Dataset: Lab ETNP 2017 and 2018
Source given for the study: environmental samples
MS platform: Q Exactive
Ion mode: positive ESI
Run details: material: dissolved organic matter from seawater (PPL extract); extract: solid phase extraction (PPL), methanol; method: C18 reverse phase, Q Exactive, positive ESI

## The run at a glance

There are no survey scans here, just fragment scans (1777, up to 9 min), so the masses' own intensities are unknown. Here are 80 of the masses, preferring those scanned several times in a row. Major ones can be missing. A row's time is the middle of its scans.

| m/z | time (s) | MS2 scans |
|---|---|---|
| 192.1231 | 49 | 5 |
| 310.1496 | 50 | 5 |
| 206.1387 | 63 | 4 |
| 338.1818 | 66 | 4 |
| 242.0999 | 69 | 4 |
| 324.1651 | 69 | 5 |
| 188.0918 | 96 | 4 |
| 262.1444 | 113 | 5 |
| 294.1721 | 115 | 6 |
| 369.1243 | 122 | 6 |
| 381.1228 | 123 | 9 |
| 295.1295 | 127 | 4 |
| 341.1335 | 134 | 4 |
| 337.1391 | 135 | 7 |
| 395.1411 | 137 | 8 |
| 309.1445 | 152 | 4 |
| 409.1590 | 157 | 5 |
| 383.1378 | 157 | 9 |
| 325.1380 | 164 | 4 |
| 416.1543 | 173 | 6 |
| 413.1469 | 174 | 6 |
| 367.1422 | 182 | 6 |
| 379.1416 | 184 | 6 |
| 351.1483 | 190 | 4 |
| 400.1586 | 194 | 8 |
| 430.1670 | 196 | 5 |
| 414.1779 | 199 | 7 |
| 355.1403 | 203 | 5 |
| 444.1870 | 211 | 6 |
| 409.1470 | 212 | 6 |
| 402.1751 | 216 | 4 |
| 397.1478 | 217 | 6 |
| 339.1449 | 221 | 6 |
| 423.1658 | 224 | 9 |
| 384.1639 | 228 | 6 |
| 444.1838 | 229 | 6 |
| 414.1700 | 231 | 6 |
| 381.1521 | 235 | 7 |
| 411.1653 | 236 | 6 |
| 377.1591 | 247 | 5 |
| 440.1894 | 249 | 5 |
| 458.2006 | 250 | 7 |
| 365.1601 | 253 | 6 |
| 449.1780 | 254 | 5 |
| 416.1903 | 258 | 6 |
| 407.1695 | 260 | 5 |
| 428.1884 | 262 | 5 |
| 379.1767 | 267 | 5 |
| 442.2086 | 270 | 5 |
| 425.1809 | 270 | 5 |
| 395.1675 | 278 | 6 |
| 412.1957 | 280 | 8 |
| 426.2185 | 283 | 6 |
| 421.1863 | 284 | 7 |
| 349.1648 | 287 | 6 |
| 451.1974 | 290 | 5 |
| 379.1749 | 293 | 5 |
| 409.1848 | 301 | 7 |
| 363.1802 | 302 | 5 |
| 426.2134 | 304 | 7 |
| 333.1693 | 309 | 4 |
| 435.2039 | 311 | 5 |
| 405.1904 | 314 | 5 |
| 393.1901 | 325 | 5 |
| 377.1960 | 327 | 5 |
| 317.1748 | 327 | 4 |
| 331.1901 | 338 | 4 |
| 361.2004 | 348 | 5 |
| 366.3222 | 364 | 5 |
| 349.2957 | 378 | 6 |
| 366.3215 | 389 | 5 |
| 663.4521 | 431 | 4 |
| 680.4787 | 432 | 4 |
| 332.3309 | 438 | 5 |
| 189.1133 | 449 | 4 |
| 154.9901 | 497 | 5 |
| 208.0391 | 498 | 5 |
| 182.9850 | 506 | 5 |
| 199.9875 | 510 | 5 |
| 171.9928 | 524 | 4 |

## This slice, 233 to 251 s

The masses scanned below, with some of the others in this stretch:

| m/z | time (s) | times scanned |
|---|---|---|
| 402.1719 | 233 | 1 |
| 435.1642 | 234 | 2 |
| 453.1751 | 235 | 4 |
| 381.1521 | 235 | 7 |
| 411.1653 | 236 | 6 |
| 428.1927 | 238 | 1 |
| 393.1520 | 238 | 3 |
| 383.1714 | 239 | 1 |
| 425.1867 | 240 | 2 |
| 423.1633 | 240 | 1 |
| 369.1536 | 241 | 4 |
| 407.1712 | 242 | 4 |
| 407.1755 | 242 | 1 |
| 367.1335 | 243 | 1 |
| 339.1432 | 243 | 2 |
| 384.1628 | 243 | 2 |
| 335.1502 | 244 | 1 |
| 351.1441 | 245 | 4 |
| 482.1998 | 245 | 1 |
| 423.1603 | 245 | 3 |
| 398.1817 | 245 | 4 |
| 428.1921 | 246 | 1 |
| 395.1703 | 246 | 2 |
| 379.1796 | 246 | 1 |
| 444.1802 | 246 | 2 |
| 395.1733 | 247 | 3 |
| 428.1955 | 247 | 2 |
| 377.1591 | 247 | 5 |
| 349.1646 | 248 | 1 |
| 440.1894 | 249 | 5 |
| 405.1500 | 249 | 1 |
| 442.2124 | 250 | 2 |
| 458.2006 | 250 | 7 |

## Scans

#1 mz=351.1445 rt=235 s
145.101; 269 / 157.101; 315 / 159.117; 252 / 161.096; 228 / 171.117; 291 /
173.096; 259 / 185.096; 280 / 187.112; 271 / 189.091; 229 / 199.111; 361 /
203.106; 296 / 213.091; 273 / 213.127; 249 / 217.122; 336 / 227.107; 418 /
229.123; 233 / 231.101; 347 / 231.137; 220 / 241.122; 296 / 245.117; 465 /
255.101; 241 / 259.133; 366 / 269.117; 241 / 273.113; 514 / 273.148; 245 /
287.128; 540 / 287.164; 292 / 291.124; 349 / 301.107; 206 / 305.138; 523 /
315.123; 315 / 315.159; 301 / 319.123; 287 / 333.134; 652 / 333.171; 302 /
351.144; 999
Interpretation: Likely formula C18H22O7 ([M+H]+, ion C18H23O7+).
Peak formulas, by exact mass:
m/z 145.101 C11H13+
m/z 157.101 C12H13+
m/z 159.117 C12H15+
m/z 161.096 C11H13O+
m/z 171.117 C13H15+
m/z 173.096 C12H13O+
m/z 185.096 C13H13O+
m/z 187.112 C13H15O+
m/z 189.091 C12H13O2+
m/z 199.111 C14H15O+
m/z 203.106 C13H15O2+
m/z 213.091 C14H13O2+
m/z 213.127 C15H17O+
m/z 217.122 C14H17O2+
m/z 227.107 C15H15O2+
m/z 229.123 C15H17O2+
m/z 231.101 C14H15O3+
m/z 231.137 C15H19O2+
m/z 241.122 C16H17O2+
m/z 245.117 C15H17O3+
m/z 255.101 C16H15O3+
m/z 259.133 C16H19O3+ (loss of C2H4O4)
m/z 269.117 C17H17O3+
m/z 273.113 C16H17O4+ (loss of C2H6O3)
m/z 273.148 C17H21O3+ (loss of CH2O4)
m/z 287.128 C17H19O4+ (loss of CH2O2 + H2O)
m/z 301.107 C17H17O5+
m/z 305.138 C17H21O5+ (loss of CH2O2)
m/z 315.123 C18H19O5+ (loss of 2 H2O)
m/z 333.134 C18H21O6+ (loss of H2O)
m/z 351.144 C18H23O7+ precursor

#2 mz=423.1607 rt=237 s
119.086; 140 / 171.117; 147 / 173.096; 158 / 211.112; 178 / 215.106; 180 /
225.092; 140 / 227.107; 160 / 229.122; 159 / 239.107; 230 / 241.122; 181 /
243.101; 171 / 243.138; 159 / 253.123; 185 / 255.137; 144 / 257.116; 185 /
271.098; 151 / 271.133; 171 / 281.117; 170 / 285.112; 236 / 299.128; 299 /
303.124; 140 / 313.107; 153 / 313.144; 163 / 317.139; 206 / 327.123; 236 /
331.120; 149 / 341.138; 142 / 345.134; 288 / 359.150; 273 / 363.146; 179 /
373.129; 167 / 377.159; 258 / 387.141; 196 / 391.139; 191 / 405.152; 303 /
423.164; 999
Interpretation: Probably not a sample metabolite as such: calcium adduct ion, CaC16H33NO7S+.

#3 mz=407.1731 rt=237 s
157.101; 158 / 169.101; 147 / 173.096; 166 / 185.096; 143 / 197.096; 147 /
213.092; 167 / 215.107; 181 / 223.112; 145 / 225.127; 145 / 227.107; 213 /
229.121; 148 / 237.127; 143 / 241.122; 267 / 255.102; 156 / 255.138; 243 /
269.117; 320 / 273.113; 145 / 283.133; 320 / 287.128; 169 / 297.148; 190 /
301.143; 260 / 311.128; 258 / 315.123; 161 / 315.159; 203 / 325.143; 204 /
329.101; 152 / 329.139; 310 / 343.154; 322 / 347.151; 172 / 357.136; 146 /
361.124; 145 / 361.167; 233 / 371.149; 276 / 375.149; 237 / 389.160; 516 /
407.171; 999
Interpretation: Probably not a sample metabolite as such: calcium adduct ion, CaC17H34NO5Cl+.

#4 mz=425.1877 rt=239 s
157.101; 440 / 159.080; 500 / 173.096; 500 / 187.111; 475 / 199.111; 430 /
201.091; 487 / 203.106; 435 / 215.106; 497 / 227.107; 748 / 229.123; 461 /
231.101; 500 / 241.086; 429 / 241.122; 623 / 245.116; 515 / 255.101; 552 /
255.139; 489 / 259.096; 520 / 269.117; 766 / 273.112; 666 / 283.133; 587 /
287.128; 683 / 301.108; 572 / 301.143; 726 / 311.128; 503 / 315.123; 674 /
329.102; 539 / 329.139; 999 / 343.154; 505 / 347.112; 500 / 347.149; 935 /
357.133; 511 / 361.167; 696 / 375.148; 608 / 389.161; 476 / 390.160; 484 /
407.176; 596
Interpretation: Probably not a sample metabolite as such: calcium adduct ion, CaC17H37O7S+.

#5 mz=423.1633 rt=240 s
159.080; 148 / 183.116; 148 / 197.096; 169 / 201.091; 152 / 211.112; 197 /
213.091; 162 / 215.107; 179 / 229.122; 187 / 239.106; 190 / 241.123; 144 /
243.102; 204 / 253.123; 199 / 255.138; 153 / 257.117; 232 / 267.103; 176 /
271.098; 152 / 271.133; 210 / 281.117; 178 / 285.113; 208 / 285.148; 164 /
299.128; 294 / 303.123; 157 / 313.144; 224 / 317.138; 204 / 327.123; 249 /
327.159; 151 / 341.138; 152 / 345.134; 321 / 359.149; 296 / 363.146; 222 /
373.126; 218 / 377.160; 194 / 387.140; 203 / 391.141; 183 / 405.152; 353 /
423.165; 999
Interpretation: Likely formula C21H26O9 ([M+H]+, ion C21H27O9+).
Peak formulas, by exact mass:
m/z 159.080 C11H11O+
m/z 183.116 C14H15+
m/z 197.096 C14H13O+
m/z 201.091 C13H13O2+
m/z 211.112 C15H15O+
m/z 213.091 C14H13O2+
m/z 215.107 C14H15O2+
m/z 229.122 C15H17O2+
m/z 239.106 C16H15O2+
m/z 241.123 C16H17O2+
m/z 243.102 C15H15O3+
m/z 253.123 C17H17O2+
m/z 255.138 C17H19O2+
m/z 257.117 C16H17O3+
m/z 271.133 C17H19O3+
m/z 281.117 C18H17O3+
m/z 285.113 C17H17O4+
m/z 285.148 C18H21O3+
m/z 299.128 C18H19O4+
m/z 303.123 C17H19O5+
m/z 313.144 C19H21O4+
m/z 317.138 C18H21O5+
m/z 327.123 C19H19O5+
m/z 327.159 C20H23O4+ (loss of CH4O5)
m/z 341.138 C20H21O5+
m/z 345.134 C19H21O6+ (loss of C2H6O3)
m/z 359.149 C20H23O6+ (loss of CH2O2 + H2O)
m/z 377.160 C20H25O7+ (loss of CH2O2)
m/z 423.165 C21H27O9+ precursor

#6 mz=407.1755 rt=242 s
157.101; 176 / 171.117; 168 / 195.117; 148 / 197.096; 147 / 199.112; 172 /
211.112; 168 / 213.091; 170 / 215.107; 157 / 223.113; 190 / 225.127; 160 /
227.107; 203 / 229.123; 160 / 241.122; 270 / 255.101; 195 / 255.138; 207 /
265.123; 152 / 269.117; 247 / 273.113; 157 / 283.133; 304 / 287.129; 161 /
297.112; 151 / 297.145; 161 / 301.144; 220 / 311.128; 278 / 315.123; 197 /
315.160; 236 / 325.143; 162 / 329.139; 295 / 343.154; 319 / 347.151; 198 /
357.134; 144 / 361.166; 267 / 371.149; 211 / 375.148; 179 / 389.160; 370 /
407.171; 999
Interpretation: Probably not a sample metabolite as such: calcium adduct ion, CaC17H34NO5Cl+.

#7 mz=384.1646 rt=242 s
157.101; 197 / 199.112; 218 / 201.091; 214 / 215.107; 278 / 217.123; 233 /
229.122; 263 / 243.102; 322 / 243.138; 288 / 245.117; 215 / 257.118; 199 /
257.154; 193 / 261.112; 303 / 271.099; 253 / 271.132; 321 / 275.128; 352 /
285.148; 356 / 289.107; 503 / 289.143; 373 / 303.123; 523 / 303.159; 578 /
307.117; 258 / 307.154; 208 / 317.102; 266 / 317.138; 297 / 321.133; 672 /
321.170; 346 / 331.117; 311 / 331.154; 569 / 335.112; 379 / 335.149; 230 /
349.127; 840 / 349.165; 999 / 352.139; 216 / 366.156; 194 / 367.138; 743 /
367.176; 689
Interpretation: Ion formula C18H26NO8+; adduct and structure open.
Peak formulas, by exact mass:
m/z 157.101 C12H13+
m/z 199.112 C14H15O+
m/z 201.091 C13H13O2+
m/z 215.107 C14H15O2+
m/z 217.123 C14H17O2+
m/z 229.122 C15H17O2+
m/z 243.102 C15H15O3+
m/z 243.138 C16H19O2+
m/z 245.117 C15H17O3+
m/z 257.118 C16H17O3+
m/z 257.154 C17H21O2+
m/z 261.112 C15H17O4+
m/z 271.132 C17H19O3+
m/z 275.128 C16H19O4+
m/z 289.107 C16H17O5+
m/z 289.143 C17H21O4+ (loss of CH5NO4)
m/z 303.123 C17H19O5+
m/z 307.117 C16H19O6+ (loss of C2H7NO2)
m/z 307.154 C17H23O5+ (loss of CH3NO3)
m/z 317.102 C17H17O6+
m/z 321.133 C17H21O6+ (loss of CH5NO2)
m/z 331.117 C18H19O6+ (loss of 2 H2O + NH3)
m/z 335.112 C17H19O7+
m/z 349.127 C18H21O7+ (loss of H2O + NH3)
m/z 352.139 C17H22NO7+ (loss of CH4O)
m/z 366.156 C18H24NO7+ (loss of H2O)
m/z 367.138 C18H23O8+ (loss of NH3)

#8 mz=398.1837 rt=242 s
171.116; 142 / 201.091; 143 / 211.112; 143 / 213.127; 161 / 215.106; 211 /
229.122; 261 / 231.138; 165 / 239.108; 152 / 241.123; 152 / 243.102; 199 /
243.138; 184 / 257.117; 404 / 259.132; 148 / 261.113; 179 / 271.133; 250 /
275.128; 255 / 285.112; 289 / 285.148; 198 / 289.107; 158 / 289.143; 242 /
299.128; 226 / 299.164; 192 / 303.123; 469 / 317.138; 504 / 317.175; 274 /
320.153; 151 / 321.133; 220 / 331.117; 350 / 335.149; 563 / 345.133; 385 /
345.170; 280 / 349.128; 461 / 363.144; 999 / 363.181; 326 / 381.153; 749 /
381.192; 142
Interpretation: Small ions: 171.116 C13H15+.

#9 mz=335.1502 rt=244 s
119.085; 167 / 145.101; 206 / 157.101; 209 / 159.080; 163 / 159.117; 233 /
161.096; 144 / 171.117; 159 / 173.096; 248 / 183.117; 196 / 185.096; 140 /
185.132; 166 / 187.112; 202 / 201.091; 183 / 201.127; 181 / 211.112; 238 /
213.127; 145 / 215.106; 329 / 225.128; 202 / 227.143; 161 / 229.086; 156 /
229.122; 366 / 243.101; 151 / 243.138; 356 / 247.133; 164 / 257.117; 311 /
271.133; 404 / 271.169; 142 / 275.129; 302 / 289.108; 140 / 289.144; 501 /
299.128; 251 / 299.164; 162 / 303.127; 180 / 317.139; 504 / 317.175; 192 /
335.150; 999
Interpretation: Likely formula C18H22O6 ([M+H]+, ion C18H23O6+).
Peak formulas, by exact mass:
m/z 119.085 C9H11+
m/z 145.101 C11H13+
m/z 157.101 C12H13+
m/z 159.080 C11H11O+
m/z 159.117 C12H15+
m/z 161.096 C11H13O+
m/z 171.117 C13H15+
m/z 173.096 C12H13O+
m/z 183.117 C14H15+
m/z 185.096 C13H13O+
m/z 185.132 C14H17+
m/z 187.112 C13H15O+
m/z 201.091 C13H13O2+
m/z 201.127 C14H17O+
m/z 211.112 C15H15O+
m/z 213.127 C15H17O+
m/z 215.106 C14H15O2+
m/z 225.128 C16H17O+
m/z 227.143 C16H19O+
m/z 229.086 C14H13O3+
m/z 229.122 C15H17O2+
m/z 243.138 C16H19O2+ (loss of C2H4O4)
m/z 247.133 C15H19O3+ (loss of C3H4O3)
m/z 257.117 C16H17O3+ (loss of C2H6O3)
m/z 271.133 C17H19O3+ (loss of CH2O2 + H2O)
m/z 275.129 C16H19O4+ (loss of C2H4O2)
m/z 289.108 C16H17O5+ (loss of C2H6O)
m/z 289.144 C17H21O4+ (loss of CH2O2)
m/z 299.128 C18H19O4+ (loss of 2 H2O)
m/z 317.139 C18H21O5+ (loss of H2O)
m/z 335.150 C18H23O6+ precursor

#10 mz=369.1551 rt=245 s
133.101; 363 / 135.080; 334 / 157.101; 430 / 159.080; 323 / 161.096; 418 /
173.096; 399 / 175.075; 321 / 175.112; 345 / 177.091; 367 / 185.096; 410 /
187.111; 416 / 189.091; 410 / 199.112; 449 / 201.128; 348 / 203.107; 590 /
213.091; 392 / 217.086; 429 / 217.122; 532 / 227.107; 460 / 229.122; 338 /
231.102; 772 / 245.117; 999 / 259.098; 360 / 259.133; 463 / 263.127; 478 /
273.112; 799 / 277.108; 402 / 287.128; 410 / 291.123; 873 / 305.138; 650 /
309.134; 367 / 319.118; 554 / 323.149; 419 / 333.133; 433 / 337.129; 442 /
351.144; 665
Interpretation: Likely formula C18H24O8 ([M+H]+, ion C18H25O8+).
Peak formulas, by exact mass:
m/z 133.101 C10H13+
m/z 135.080 C9H11O+
m/z 157.101 C12H13+
m/z 159.080 C11H11O+
m/z 161.096 C11H13O+
m/z 173.096 C12H13O+
m/z 175.075 C11H11O2+
m/z 175.112 C12H15O+
m/z 177.091 C11H13O2+
m/z 185.096 C13H13O+
m/z 187.111 C13H15O+
m/z 189.091 C12H13O2+
m/z 199.112 C14H15O+
m/z 201.128 C14H17O+
m/z 203.107 C13H15O2+
m/z 217.086 C13H13O3+
m/z 217.122 C14H17O2+
m/z 227.107 C15H15O2+
m/z 229.122 C15H17O2+
m/z 231.102 C14H15O3+
m/z 245.117 C15H17O3+
m/z 259.133 C16H19O3+
m/z 263.127 C15H19O4+
m/z 273.112 C16H17O4+
m/z 277.108 C15H17O5+ (loss of C3H8O3)
m/z 287.128 C17H19O4+
m/z 291.123 C16H19O5+ (loss of C2H6O3)
m/z 305.138 C17H21O5+ (loss of CH2O2 + H2O)
m/z 309.134 C16H21O6+ (loss of C2H4O2)
m/z 319.118 C17H19O6+
m/z 323.149 C17H23O6+ (loss of CH2O2)
m/z 333.133 C18H21O6+ (loss of 2 H2O)
m/z 337.129 C17H21O7+ (loss of CH4O)
m/z 351.144 C18H23O7+ (loss of H2O)

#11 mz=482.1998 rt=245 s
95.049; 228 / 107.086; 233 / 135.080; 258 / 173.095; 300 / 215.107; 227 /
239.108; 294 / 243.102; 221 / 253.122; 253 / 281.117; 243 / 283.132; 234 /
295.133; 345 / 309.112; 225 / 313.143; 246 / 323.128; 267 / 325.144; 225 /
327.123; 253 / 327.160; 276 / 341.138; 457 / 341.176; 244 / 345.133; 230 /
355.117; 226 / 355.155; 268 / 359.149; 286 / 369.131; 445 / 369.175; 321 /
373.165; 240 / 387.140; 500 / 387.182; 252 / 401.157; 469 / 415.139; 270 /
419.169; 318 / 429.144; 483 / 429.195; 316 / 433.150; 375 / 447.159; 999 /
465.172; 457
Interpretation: Likely formula C23H28O10 ([M+NH4]+, ion C23H32NO10+).
Peak formulas, by exact mass:
m/z 95.049 C6H7O+
m/z 107.086 C8H11+
m/z 135.080 C9H11O+
m/z 173.095 C12H13O+
m/z 215.107 C14H15O2+
m/z 243.102 C15H15O3+
m/z 253.122 C17H17O2+
m/z 283.132 C18H19O3+
m/z 313.143 C19H21O4+
m/z 323.128 C20H19O4+
m/z 325.144 C20H21O4+
m/z 327.160 C20H23O4+
m/z 341.138 C20H21O5+
m/z 341.176 C21H25O4+
m/z 345.133 C19H21O6+
m/z 355.117 C20H19O6+
m/z 355.155 C21H23O5+
m/z 359.149 C20H23O6+
m/z 373.165 C21H25O6+
m/z 415.139 C22H23O8+
m/z 419.169 C22H27O8+ (loss of CH5NO2)
m/z 433.150 C22H25O9+

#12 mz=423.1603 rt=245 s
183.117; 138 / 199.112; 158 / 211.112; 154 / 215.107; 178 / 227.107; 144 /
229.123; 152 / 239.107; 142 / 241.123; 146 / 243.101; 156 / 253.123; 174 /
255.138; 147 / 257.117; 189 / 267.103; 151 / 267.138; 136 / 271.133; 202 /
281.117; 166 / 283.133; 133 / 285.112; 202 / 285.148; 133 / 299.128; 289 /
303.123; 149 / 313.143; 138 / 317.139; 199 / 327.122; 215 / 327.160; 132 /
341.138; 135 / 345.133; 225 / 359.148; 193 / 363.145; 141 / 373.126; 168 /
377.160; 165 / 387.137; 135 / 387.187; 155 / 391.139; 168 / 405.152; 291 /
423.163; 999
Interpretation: Probably not a sample metabolite as such: calcium adduct ion, CaC16H33NO7S+.

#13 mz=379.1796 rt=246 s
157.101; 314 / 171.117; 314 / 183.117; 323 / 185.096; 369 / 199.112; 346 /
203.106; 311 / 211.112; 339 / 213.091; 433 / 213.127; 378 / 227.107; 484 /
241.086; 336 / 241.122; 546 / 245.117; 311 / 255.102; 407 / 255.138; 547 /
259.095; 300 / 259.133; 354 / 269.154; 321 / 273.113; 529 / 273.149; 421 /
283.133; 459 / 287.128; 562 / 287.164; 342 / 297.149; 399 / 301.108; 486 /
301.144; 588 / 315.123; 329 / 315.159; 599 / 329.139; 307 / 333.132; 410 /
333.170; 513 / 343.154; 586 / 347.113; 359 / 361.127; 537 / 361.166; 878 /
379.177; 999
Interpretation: Probably not a sample metabolite as such: calcium adduct ion, CaC16H34NO4Cl+.

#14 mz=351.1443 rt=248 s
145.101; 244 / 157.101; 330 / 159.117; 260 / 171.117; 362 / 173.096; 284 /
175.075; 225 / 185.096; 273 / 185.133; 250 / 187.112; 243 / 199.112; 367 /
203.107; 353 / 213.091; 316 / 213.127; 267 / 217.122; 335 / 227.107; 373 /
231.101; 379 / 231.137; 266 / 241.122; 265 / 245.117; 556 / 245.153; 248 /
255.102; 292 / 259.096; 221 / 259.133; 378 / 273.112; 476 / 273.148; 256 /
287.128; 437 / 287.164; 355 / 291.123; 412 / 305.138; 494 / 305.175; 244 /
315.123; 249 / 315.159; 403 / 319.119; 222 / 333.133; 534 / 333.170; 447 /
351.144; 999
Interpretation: Appears at about the same time as scan 10, and together they fit one molecule, C18H24O8, as [M+H]+ there and [M+H-H2O]+ here. That would make the ion C18H23O7+.
Peak formulas, by exact mass:
m/z 145.101 C11H13+
m/z 157.101 C12H13+
m/z 159.117 C12H15+
m/z 171.117 C13H15+
m/z 173.096 C12H13O+
m/z 175.075 C11H11O2+
m/z 185.096 C13H13O+
m/z 185.133 C14H17+
m/z 187.112 C13H15O+
m/z 199.112 C14H15O+
m/z 203.107 C13H15O2+
m/z 213.091 C14H13O2+
m/z 213.127 C15H17O+
m/z 217.122 C14H17O2+
m/z 227.107 C15H15O2+
m/z 231.101 C14H15O3+
m/z 231.137 C15H19O2+
m/z 241.122 C16H17O2+
m/z 245.117 C15H17O3+
m/z 245.153 C16H21O2+
m/z 255.102 C16H15O3+
m/z 259.096 C15H15O4+ (loss of C3H8O3)
m/z 259.133 C16H19O3+ (loss of C2H4O4)
m/z 273.112 C16H17O4+ (loss of C2H6O3)
m/z 273.148 C17H21O3+ (loss of CH2O4)
m/z 287.128 C17H19O4+ (loss of CH2O2 + H2O)
m/z 291.123 C16H19O5+ (loss of C2H4O2)
m/z 305.138 C17H21O5+ (loss of CH2O2)
m/z 315.123 C18H19O5+ (loss of 2 H2O)
m/z 333.133 C18H21O6+ (loss of H2O)
m/z 351.144 C18H23O7+ precursor

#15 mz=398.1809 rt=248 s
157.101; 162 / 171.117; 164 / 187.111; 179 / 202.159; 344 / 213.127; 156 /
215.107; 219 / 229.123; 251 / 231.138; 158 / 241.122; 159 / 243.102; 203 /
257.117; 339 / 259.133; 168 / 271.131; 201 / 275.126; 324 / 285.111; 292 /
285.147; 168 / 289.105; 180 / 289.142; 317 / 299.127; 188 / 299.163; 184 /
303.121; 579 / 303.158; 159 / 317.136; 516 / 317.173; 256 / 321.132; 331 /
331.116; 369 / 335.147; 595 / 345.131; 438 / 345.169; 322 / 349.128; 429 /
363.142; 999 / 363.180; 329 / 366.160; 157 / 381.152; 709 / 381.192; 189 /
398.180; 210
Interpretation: Ion formula C19H28NO8+; adduct and structure open.

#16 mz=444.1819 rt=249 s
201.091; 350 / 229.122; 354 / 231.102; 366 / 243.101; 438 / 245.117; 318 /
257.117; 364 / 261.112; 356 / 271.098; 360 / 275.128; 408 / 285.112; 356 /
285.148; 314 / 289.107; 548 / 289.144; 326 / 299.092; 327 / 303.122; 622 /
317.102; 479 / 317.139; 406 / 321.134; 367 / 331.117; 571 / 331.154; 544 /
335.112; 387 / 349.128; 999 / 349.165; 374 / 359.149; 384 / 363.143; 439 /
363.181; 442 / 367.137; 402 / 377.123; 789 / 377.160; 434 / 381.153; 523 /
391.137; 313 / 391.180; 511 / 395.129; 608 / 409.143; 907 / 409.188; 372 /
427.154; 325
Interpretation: Likely metal adduct ion.

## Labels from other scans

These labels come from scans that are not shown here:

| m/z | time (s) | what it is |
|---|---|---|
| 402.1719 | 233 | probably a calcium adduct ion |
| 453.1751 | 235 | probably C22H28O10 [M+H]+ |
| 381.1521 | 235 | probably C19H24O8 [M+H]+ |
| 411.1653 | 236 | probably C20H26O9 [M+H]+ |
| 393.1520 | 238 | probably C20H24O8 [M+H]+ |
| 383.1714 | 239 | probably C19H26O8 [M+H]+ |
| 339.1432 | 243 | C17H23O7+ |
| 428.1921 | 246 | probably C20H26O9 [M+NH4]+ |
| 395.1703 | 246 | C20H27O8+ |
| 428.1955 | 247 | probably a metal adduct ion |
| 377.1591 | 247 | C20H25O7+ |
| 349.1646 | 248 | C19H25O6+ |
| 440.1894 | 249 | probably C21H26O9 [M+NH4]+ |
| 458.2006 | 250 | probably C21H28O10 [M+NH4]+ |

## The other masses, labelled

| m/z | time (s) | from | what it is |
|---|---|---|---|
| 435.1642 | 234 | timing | probably [M+H-H2O]+ of the molecule that gives 453.1751 (C22H28O10) |
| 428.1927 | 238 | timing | probably [M+NH4]+ of the molecule that gives 411.1653 (C20H26O9) |
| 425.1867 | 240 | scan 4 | probably a calcium adduct ion |
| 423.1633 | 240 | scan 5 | probably C21H26O9 [M+H]+ |
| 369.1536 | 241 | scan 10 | probably C18H24O8 [M+H]+ |
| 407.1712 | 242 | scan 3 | probably a calcium adduct ion |
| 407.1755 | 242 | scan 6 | probably a calcium adduct ion |
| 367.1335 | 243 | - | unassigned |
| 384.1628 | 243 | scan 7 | C18H26NO8+ |
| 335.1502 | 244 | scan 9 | probably C18H22O6 [M+H]+ |
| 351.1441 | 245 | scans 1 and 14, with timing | probably [M+H-H2O]+ of the molecule that gives 369.1536 (C18H24O8) |
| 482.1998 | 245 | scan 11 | probably C23H28O10 [M+NH4]+ |
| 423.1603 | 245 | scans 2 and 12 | probably a calcium adduct ion |
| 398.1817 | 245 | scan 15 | probably C19H28NO8+ |
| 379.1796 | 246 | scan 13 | probably a calcium adduct ion |
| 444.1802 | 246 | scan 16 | probably a metal adduct ion |
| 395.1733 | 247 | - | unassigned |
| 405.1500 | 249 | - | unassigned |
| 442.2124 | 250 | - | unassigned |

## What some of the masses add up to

- At 235 s, 2 masses probably come from one molecule, C22H28O10: 453.1751 [M+H]+ and 435.1642 [M+H-H2O]+.
- At 236 s, 2 masses probably come from one molecule, C20H26O9: 411.1653 [M+H]+ and 428.1927 [M+NH4]+.
- At 241 s, 2 masses probably come from one molecule, C18H24O8: 369.1536 [M+H]+ and 351.1441 [M+H-H2O]+.